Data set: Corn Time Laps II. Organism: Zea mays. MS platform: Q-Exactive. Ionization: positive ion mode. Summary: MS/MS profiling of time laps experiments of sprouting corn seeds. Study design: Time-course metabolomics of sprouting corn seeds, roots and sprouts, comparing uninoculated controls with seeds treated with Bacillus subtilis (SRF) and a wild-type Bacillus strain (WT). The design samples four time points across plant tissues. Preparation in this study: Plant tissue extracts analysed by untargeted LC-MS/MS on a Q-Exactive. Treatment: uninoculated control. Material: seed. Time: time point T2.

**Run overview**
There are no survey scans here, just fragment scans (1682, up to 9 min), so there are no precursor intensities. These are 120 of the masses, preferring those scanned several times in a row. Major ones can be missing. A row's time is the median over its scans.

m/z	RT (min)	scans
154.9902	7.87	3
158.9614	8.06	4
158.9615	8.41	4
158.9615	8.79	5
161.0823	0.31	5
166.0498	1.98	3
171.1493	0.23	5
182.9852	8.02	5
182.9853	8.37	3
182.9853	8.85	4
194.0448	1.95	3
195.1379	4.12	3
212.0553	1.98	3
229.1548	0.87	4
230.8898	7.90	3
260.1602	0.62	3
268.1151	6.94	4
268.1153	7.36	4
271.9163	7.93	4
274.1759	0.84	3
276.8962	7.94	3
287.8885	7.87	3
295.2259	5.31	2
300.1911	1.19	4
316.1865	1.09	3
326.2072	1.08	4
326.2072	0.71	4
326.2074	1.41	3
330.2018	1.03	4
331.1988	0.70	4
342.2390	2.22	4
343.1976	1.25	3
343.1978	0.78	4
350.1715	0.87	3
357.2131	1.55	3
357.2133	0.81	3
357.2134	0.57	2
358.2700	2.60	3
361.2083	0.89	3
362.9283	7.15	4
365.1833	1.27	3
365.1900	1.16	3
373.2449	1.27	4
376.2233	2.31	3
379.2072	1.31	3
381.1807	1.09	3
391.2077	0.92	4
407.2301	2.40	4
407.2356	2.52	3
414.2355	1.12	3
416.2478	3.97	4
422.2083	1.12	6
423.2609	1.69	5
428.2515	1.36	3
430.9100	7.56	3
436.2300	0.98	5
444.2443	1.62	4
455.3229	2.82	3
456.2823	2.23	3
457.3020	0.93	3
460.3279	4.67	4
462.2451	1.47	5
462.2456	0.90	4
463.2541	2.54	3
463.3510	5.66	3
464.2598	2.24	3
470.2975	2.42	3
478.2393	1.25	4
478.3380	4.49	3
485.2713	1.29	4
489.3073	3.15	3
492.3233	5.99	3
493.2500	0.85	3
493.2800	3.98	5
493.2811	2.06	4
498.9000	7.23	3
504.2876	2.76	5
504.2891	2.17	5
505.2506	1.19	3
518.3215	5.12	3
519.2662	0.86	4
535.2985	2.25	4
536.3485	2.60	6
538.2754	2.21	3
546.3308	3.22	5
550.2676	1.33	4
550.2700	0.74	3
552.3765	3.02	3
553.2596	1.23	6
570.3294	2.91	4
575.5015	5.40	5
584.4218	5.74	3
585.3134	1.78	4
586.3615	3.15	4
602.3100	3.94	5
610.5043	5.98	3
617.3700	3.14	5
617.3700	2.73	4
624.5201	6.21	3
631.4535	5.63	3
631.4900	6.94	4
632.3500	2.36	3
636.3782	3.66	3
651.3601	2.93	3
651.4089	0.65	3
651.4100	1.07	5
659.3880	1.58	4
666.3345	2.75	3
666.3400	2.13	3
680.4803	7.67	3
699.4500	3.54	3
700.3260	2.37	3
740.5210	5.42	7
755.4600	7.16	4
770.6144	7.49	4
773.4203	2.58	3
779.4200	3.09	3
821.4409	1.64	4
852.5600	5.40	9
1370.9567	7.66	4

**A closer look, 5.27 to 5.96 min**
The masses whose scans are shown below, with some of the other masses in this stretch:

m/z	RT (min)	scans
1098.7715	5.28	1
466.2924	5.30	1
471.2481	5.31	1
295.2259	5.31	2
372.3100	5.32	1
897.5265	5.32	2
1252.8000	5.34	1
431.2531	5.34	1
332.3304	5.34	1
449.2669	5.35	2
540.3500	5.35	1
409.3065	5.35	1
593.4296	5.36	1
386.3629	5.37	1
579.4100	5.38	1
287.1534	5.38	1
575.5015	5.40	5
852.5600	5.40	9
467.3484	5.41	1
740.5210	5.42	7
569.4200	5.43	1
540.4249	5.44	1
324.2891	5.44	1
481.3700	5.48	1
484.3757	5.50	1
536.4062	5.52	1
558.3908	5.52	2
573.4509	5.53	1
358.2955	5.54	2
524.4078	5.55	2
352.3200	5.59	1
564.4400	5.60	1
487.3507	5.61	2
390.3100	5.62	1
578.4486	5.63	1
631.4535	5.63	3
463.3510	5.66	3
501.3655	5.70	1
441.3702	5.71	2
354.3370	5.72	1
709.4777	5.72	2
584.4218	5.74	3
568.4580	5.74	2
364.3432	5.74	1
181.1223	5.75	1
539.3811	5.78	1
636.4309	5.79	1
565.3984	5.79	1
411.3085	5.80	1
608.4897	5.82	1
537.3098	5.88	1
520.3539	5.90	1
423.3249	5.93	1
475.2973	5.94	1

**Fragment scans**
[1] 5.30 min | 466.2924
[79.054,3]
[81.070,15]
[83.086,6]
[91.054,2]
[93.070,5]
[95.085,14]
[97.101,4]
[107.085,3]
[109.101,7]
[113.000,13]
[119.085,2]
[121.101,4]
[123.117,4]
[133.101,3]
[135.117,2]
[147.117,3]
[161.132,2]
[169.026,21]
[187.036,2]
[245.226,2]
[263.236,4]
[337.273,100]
[M+NH4]+ of C22H41O7P; a weak lead is CCCCCC=CCC=CCCCCCCCC(=O)OCC(O)COP(=O)(O)OC or something close to it. Confidence 0.52.
Annotated peaks:
  337.273 = C21H37O3+
  263.236 = C18H31O+
  169.026 = C4H10O5P+
  123.117 = C9H15+
  113.000 = CH6O4P+
  109.101 = C8H13+
  97.101 = C7H13+
  95.085 = C7H11+
  93.070 = C7H9+
  83.086 = C6H11+
  81.070 = C6H9+

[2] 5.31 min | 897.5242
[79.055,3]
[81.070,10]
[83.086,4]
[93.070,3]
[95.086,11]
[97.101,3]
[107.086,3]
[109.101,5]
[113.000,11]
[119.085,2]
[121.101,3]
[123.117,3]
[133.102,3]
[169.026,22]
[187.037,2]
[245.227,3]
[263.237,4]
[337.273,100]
Elutes with scan 1, and the two masses fit one molecule, C22H41O7P, as [M+NH4]+ there and [2M+H]+ here. The ion is then C44H83O14P2+.
Annotated peaks:
  337.273 = C21H37O3+
  263.237 = C18H31O+
  169.026 = C4H10O5P+
  113.000 = CH6O4P+
  109.101 = C8H13+
  95.086 = C7H11+
  83.086 = C6H11+
  81.070 = C6H9+

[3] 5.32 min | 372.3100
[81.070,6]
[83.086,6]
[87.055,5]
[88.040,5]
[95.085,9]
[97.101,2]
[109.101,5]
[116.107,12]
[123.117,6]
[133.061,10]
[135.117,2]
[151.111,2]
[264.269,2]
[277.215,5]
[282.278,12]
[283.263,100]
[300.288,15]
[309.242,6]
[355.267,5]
Tentative composition C21H42NO4+. Confidence 0.86.
Annotated peaks:
  309.242 = C19H33O3+
  300.288 = C18H38NO2+
  283.263 = C18H35O2+
  282.278 = C18H36NO+
  277.215 = C18H29O2+
  123.117 = C9H15+
  116.107 = C6H14NO+
  109.101 = C8H13+
  95.085 = C7H11+
  88.040 = C3H6NO2+
  83.086 = C6H11+
  81.070 = C6H9+

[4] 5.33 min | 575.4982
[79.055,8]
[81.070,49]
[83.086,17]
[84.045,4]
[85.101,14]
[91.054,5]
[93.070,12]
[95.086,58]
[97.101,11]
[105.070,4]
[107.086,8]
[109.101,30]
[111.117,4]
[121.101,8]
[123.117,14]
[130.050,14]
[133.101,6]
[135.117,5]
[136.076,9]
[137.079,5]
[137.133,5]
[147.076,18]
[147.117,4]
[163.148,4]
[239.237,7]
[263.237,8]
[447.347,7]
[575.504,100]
Candidate ion formulas, none certain: C32H67N2O6+ 0.51. Assuming C32H67N2O6+: fragment formulas: 263.237 C18H31O+, 239.237 C16H31O+, 163.148 C12H19+, 147.117 C11H15+, 147.076 C5H11N2O3+, 137.133 C10H17+, 136.076 C8H10NO+, 135.117 C10H15+, 133.101 C10H13+, 130.050 C5H8NO3+, 123.117 C9H15+, 121.101 C9H13+, 111.117 C8H15+, 109.101 C8H13+, 107.086 C8H11+, 105.070 C8H9+, 97.101 C7H13+, 95.086 C7H11+, 93.070 C7H9+, 91.054 C7H7+, 85.101 C6H13+, 84.045 C4H6NO+, 83.086 C6H11+, 81.070 C6H9+, 79.055 C6H7+. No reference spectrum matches.

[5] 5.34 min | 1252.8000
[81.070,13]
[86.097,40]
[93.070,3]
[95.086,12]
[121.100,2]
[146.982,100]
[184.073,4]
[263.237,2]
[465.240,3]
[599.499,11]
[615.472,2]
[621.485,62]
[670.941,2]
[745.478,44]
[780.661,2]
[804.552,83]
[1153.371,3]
Small ions: 95.086 C7H11+, 86.097 C5H12N+, 81.070 C6H9+. Formula: undetermined. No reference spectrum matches.

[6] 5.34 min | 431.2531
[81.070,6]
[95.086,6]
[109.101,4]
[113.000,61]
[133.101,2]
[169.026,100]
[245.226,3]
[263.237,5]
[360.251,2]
Tentative composition C22H40O6P+. This ion alone may not settle the call. Confidence 0.59.
Annotated peaks:
  263.237 = C18H31O+
  169.026 = C4H10O5P+
  113.000 = CH6O4P+
  95.086 = C7H11+
  81.070 = C6H9+

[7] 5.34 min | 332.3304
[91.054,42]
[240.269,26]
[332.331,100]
Benzyl-dimethyl-tetradecylammonium, CCCCCCCCCCCCCC[N+](C)(C)Cc1ccccc1 or a close isomer (C23H42N, [M]+). Confidence 0.97. Class: Benzene and substituted derivatives.
Annotated peaks:
  332.331 = C23H42N+ (precursor)
  240.269 = C16H34N+
  91.054 = C7H7+

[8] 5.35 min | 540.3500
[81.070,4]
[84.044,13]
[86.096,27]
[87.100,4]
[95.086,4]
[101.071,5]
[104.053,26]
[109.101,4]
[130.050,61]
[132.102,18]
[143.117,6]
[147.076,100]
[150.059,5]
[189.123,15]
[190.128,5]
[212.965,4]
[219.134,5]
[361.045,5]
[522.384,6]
Ion C28H50N3O5S+, likely [M+H]+ of C28H49N3O5S; structure open. Confidence 0.87.
Structure candidates for C28H49N3O5S [M+H]+, most likely first:
  CCCCCC=CCC=CCCCCCCCC(=O)NC(CCSC)C(=O)NC(CCC(N)=O)C(=O)O (in silico) (0.21)
  other (0.79)
Annotated peaks:
  219.134 = C9H19N2O4+
  189.123 = C8H17N2O3+
  150.059 = C5H12NO2S+
  147.076 = C5H11N2O3+
  143.117 = C7H15N2O+
  132.102 = C6H14NO2+
  130.050 = C5H8NO3+
  109.101 = C8H13+
  104.053 = C4H10NS+
  101.071 = C4H9N2O+
  95.086 = C7H11+
  86.096 = C5H12N+
  84.044 = C4H6NO+
  81.070 = C6H9+

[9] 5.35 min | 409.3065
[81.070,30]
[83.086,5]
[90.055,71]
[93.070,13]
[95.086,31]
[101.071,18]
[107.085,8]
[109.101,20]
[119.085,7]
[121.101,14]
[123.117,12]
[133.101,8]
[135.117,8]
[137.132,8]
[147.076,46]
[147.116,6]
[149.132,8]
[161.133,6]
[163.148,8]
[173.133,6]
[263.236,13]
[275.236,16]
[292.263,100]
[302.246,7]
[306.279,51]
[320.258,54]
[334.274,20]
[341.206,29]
Probably FA 18:2 amide of glutamine, C23H40N2O4, as [M+H]+. A better scan would help confirm this. Confidence 0.72.
Annotated peaks:
  334.274 = C21H36NO2+
  320.258 = C20H34NO2+
  306.279 = C20H36NO+
  302.246 = C20H32NO+
  292.263 = C19H34NO+
  275.236 = C19H31O+
  263.236 = C18H31O+
  173.133 = C13H17+
  163.148 = C12H19+
  161.133 = C12H17+
  149.132 = C11H17+
  147.116 = C11H15+
  147.076 = C5H11N2O3+
  137.132 = C10H17+
  135.117 = C10H15+
  133.101 = C10H13+
  123.117 = C9H15+
  121.101 = C9H13+
  119.085 = C9H11+
  109.101 = C8H13+
  107.085 = C8H11+
  101.071 = C4H9N2O+
  95.086 = C7H11+
  93.070 = C7H9+
  90.055 = C3H8NO2+
  83.086 = C6H11+
  81.070 = C6H9+

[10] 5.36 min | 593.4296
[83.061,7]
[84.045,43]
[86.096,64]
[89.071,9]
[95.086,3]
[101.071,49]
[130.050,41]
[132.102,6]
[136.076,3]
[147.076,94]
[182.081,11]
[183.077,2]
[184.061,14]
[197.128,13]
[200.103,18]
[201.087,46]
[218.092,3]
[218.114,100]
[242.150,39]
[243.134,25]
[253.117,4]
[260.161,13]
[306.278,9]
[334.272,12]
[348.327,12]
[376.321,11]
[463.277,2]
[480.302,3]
Tentative composition C32H57N4O6+. Confidence 0.58.
Annotated peaks:
  376.321 = C24H42NO2+
  348.327 = C23H42NO+
  260.161 = C11H22N3O4+
  243.134 = C11H19N2O4+
  242.150 = C11H20N3O3+
  218.114 = C8H16N3O4+
  201.087 = C8H13N2O4+
  200.103 = C8H14N3O3+
  197.128 = C10H17N2O2+
  184.061 = C8H10NO4+
  182.081 = C9H12NO3+
  147.076 = C5H11N2O3+
  132.102 = C6H14NO2+
  130.050 = C5H8NO3+
  101.071 = C4H9N2O+
  89.071 = C3H9N2O+
  86.096 = C5H12N+
  84.045 = C4H6NO+
  83.061 = C4H7N2+

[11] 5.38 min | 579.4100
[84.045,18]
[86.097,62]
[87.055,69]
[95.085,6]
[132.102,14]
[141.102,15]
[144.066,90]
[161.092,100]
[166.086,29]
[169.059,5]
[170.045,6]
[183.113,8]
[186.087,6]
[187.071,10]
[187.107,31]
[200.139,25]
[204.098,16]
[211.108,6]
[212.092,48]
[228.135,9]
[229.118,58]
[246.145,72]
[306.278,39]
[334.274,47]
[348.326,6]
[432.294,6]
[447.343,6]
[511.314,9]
Small ions: 144.066 C6H10NO3+, 95.085 C7H11+, 87.055 C3H7N2O+, 86.097 C5H12N+, 84.045 C4H6NO+. Possible markers: 86.097 (leucine or isoleucine immonium), 84.045 (glutamate or glutamine fragment). Formula: undetermined. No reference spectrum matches.

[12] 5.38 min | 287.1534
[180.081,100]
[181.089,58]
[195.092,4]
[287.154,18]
Ion C20H19N2+, likely [M+H]+ of C20H18N2; structure open. Confidence 0.72.
Annotated peaks:
  287.154 = C20H19N2+ (precursor)
  195.092 = C13H11N2+
  181.089 = C13H11N+•
  180.081 = C13H10N+

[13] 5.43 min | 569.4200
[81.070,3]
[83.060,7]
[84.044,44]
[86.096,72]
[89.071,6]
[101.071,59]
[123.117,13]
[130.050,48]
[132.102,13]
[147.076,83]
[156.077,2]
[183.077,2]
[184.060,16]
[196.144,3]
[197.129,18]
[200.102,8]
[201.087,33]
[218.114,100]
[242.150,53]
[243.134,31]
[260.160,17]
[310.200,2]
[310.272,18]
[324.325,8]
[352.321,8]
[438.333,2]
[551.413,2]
Small ions: 130.050 C5H8NO3+, 123.117 C9H15+, 101.071 C4H9N2O+, 89.071 C3H9N2O+, 86.096 C5H12N+, 84.044 C4H6NO+, 83.060 C4H7N2+. Possible markers: 86.096 (leucine or isoleucine immonium), 84.044 (glutamate or glutamine fragment). Formula: undetermined. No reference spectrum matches.

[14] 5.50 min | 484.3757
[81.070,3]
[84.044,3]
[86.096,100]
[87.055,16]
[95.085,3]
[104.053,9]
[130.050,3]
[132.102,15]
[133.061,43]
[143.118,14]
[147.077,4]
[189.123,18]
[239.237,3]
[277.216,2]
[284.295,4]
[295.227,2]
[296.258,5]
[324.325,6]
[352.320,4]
Ion C26H50N3O5+, likely [M+H]+ of C26H49N3O5; structure open. Confidence 0.99.
Annotated peaks:
  324.325 = C21H42NO+
  296.258 = C18H34NO2+
  189.123 = C8H17N2O3+
  143.118 = C7H15N2O+
  133.061 = C4H9N2O3+
  132.102 = C6H14NO2+
  87.055 = C3H7N2O+
  86.096 = C5H12N+

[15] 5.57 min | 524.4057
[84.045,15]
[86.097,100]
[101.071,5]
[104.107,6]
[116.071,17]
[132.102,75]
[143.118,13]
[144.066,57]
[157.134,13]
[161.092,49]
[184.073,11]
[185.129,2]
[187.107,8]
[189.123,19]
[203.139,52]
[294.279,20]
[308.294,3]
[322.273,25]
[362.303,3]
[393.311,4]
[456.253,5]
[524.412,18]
Ion C29H54N3O5+, likely [M+H]+ of C29H53N3O5; structure open. Confidence 0.99.
Annotated peaks:
  524.412 = C29H54N3O5+ (precursor)
  393.311 = C23H41N2O3+
  322.273 = C20H36NO2+
  294.279 = C19H36NO+
  203.139 = C9H19N2O3+
  189.123 = C8H17N2O3+
  187.107 = C8H15N2O3+
  161.092 = C6H13N2O3+
  157.134 = C8H17N2O+
  144.066 = C6H10NO3+
  143.118 = C7H15N2O+
  132.102 = C6H14NO2+
  116.071 = C5H10NO2+
  104.107 = C5H14NO+
  101.071 = C4H9N2O+
  86.097 = C5H12N+
  84.045 = C4H6NO+

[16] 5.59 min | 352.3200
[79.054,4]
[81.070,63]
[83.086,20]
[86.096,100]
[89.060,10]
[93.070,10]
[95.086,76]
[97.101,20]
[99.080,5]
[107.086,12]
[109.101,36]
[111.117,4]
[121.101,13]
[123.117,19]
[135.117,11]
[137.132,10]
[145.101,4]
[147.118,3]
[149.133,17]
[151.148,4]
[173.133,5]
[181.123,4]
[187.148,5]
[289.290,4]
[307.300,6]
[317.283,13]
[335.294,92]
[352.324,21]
The ion is C22H42NO2+. Confidence 1.00.
Annotated peaks:
  352.324 = C22H42NO2+ (precursor)
  335.294 = C22H39O2+
  317.283 = C22H37O+
  307.300 = C21H39O+
  187.148 = C14H19+
  173.133 = C13H17+
  149.133 = C11H17+
  137.132 = C10H17+
  135.117 = C10H15+
  123.117 = C9H15+
  121.101 = C9H13+
  111.117 = C8H15+
  109.101 = C8H13+
  107.086 = C8H11+
  99.080 = C6H11O+
  97.101 = C7H13+
  95.086 = C7H11+
  93.070 = C7H9+
  83.086 = C6H11+
  81.070 = C6H9+

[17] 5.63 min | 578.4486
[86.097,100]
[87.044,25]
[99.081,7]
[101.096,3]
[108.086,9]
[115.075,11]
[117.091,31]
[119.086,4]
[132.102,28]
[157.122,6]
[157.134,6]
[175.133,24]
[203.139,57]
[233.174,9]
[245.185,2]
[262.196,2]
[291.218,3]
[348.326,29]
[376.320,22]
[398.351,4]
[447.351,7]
Small ions: 87.044 C4H7O2+, 86.097 C5H12N+. Possible markers: 86.097 (leucine or isoleucine immonium). Formula: undetermined. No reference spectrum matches.

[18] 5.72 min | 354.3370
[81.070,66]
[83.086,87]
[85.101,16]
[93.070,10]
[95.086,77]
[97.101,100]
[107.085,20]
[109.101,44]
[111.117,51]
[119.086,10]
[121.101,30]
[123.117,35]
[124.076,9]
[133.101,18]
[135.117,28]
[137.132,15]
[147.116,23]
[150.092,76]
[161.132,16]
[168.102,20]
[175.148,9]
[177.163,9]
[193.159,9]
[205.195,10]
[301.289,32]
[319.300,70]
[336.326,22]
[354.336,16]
The ion is C22H44NO2+. Confidence 0.96.
Annotated peaks:
  354.336 = C22H44NO2+ (precursor)
  336.326 = C22H42NO+
  319.300 = C22H39O+
  301.289 = C22H37+
  193.159 = C13H21O+
  177.163 = C13H21+
  175.148 = C13H19+
  161.132 = C12H17+
  147.116 = C11H15+
  137.132 = C10H17+
  135.117 = C10H15+
  133.101 = C10H13+
  124.076 = C7H10NO+
  123.117 = C9H15+
  121.101 = C9H13+
  119.086 = C9H11+
  111.117 = C8H15+
  109.101 = C8H13+
  107.085 = C8H11+
  97.101 = C7H13+
  95.086 = C7H11+
  93.070 = C7H9+
  85.101 = C6H13+
  83.086 = C6H11+
  81.070 = C6H9+

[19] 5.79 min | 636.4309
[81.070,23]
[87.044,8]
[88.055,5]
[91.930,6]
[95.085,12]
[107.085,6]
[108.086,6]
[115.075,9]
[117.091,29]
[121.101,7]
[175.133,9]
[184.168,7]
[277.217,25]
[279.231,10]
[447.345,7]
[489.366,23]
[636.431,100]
Small ions: 121.101 C9H13+, 107.085 C8H11+, 95.085 C7H11+, 87.044 C4H7O2+, 81.070 C6H9+. Formula: undetermined. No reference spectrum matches.

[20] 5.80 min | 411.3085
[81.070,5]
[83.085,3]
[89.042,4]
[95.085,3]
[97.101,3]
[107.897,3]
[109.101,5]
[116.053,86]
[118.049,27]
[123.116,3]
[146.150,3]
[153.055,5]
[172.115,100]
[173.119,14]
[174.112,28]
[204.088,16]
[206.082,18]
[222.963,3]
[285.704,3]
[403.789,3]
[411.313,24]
Tentative composition C22H44NaO5+. This ion alone may not settle the call. Some main peaks are unassigned, so the spectrum may be mixed.

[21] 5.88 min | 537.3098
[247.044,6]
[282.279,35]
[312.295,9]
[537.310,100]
Tentative composition C31H47NaO4P+. This ion alone may not settle the call.

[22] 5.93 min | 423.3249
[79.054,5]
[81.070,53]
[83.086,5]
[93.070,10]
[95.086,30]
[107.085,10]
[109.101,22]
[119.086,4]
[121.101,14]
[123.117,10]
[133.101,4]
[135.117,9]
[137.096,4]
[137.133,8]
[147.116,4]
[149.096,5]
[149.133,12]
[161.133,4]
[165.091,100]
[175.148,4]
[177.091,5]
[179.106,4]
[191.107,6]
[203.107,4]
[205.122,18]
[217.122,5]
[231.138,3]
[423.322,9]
The ion is C29H43O2+. Confidence 1.00.
Annotated peaks:
  423.322 = C29H43O2+ (precursor)
  217.122 = C14H17O2+
  205.122 = C13H17O2+
  191.107 = C12H15O2+
  179.106 = C11H15O2+
  177.091 = C11H13O2+
  165.091 = C10H13O2+
  149.133 = C11H17+
  149.096 = C10H13O+
  137.133 = C10H17+
  135.117 = C10H15+
  123.117 = C9H15+
  121.101 = C9H13+
  119.086 = C9H11+
  109.101 = C8H13+
  107.085 = C8H11+
  95.086 = C7H11+
  93.070 = C7H9+
  83.086 = C6H11+
  81.070 = C6H9+
  79.054 = C6H7+

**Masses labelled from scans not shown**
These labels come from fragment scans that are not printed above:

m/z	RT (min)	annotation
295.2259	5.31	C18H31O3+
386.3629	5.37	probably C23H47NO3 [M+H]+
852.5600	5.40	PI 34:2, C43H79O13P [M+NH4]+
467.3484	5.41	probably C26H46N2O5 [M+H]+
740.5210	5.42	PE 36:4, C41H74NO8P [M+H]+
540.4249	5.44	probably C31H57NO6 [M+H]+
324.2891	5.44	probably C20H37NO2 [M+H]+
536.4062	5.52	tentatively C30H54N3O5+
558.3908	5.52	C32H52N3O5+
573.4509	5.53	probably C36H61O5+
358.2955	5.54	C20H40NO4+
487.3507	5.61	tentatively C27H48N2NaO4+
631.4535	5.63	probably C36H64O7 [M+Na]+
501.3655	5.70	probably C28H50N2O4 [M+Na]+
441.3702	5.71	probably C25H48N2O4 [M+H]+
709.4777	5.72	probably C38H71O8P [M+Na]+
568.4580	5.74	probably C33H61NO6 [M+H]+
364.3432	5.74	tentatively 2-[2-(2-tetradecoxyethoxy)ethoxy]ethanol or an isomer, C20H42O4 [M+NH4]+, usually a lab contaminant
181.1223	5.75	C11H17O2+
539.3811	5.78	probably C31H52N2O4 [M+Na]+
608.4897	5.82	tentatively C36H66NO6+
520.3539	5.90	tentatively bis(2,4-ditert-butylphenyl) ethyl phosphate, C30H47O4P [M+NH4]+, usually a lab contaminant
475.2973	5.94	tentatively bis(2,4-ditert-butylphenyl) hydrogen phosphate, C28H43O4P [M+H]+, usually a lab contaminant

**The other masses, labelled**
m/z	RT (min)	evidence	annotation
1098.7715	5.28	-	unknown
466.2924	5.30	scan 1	tentatively CCCCCC=CCC=CCCCCCCCC(=O)OCC(O)COP(=O)(O)OC or an isomer, C22H41O7P [M+NH4]+
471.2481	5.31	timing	probably [M+Na]+ of the molecule that gives 466.2924 (tentatively CCCCCC=CCC=CCCCCCCCC(=O)OCC(O)COP(=O)(O)OC or an isomer)
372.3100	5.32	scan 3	tentatively C21H42NO4+
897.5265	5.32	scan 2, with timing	probably [2M+H]+ of the molecule that gives 466.2924 (tentatively CCCCCC=CCC=CCCCCCCCC(=O)OCC(O)COP(=O)(O)OC or an isomer)
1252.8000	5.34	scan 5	unknown
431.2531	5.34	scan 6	tentatively C22H40O6P+
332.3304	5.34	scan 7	Benzyl-dimethyl-tetradecylammonium or an isomer, C23H42N [M]+, usually a lab contaminant
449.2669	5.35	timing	probably [M+H]+ of the molecule that gives 466.2924 (tentatively CCCCCC=CCC=CCCCCCCCC(=O)OCC(O)COP(=O)(O)OC or an isomer)
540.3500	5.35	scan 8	probably C28H49N3O5S [M+H]+
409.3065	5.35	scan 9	likely FA 18:2 amide of glutamine, C23H40N2O4 [M+H]+
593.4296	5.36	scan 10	tentatively C32H57N4O6+
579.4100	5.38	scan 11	unknown
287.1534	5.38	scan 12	probably C20H18N2 [M+H]+
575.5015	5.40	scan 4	unknown
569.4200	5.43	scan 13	unknown
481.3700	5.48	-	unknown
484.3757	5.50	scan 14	probably C26H49N3O5 [M+H]+
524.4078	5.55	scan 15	probably C29H53N3O5 [M+H]+
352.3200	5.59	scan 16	C22H42NO2+
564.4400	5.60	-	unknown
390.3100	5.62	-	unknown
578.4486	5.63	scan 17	unknown
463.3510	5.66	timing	probably [M+Na]+ of the molecule that gives 441.3702 (C25H48N2O4)
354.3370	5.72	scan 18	C22H44NO2+
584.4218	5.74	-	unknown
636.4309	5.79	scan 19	unknown
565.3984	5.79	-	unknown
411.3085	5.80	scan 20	tentatively C22H44NaO5+ (the spectrum may be mixed)
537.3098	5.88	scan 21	tentatively C31H47NaO4P+
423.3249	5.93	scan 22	C29H43O2+

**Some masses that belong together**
- At 5.30 min, 4 masses probably come from one molecule, tentatively CCCCCC=CCC=CCCCCCCCC(=O)OCC(O)COP(=O)(O)OC or an isomer (C22H41O7P): 466.2924 [M+NH4]+, 449.2669 [M+H]+, 471.2481 [M+Na]+ and 897.5265 [2M+H]+.
- At 5.71 min, 2 masses probably come from one molecule, C25H48N2O4: 441.3702 [M+H]+ and 463.3510 [M+Na]+.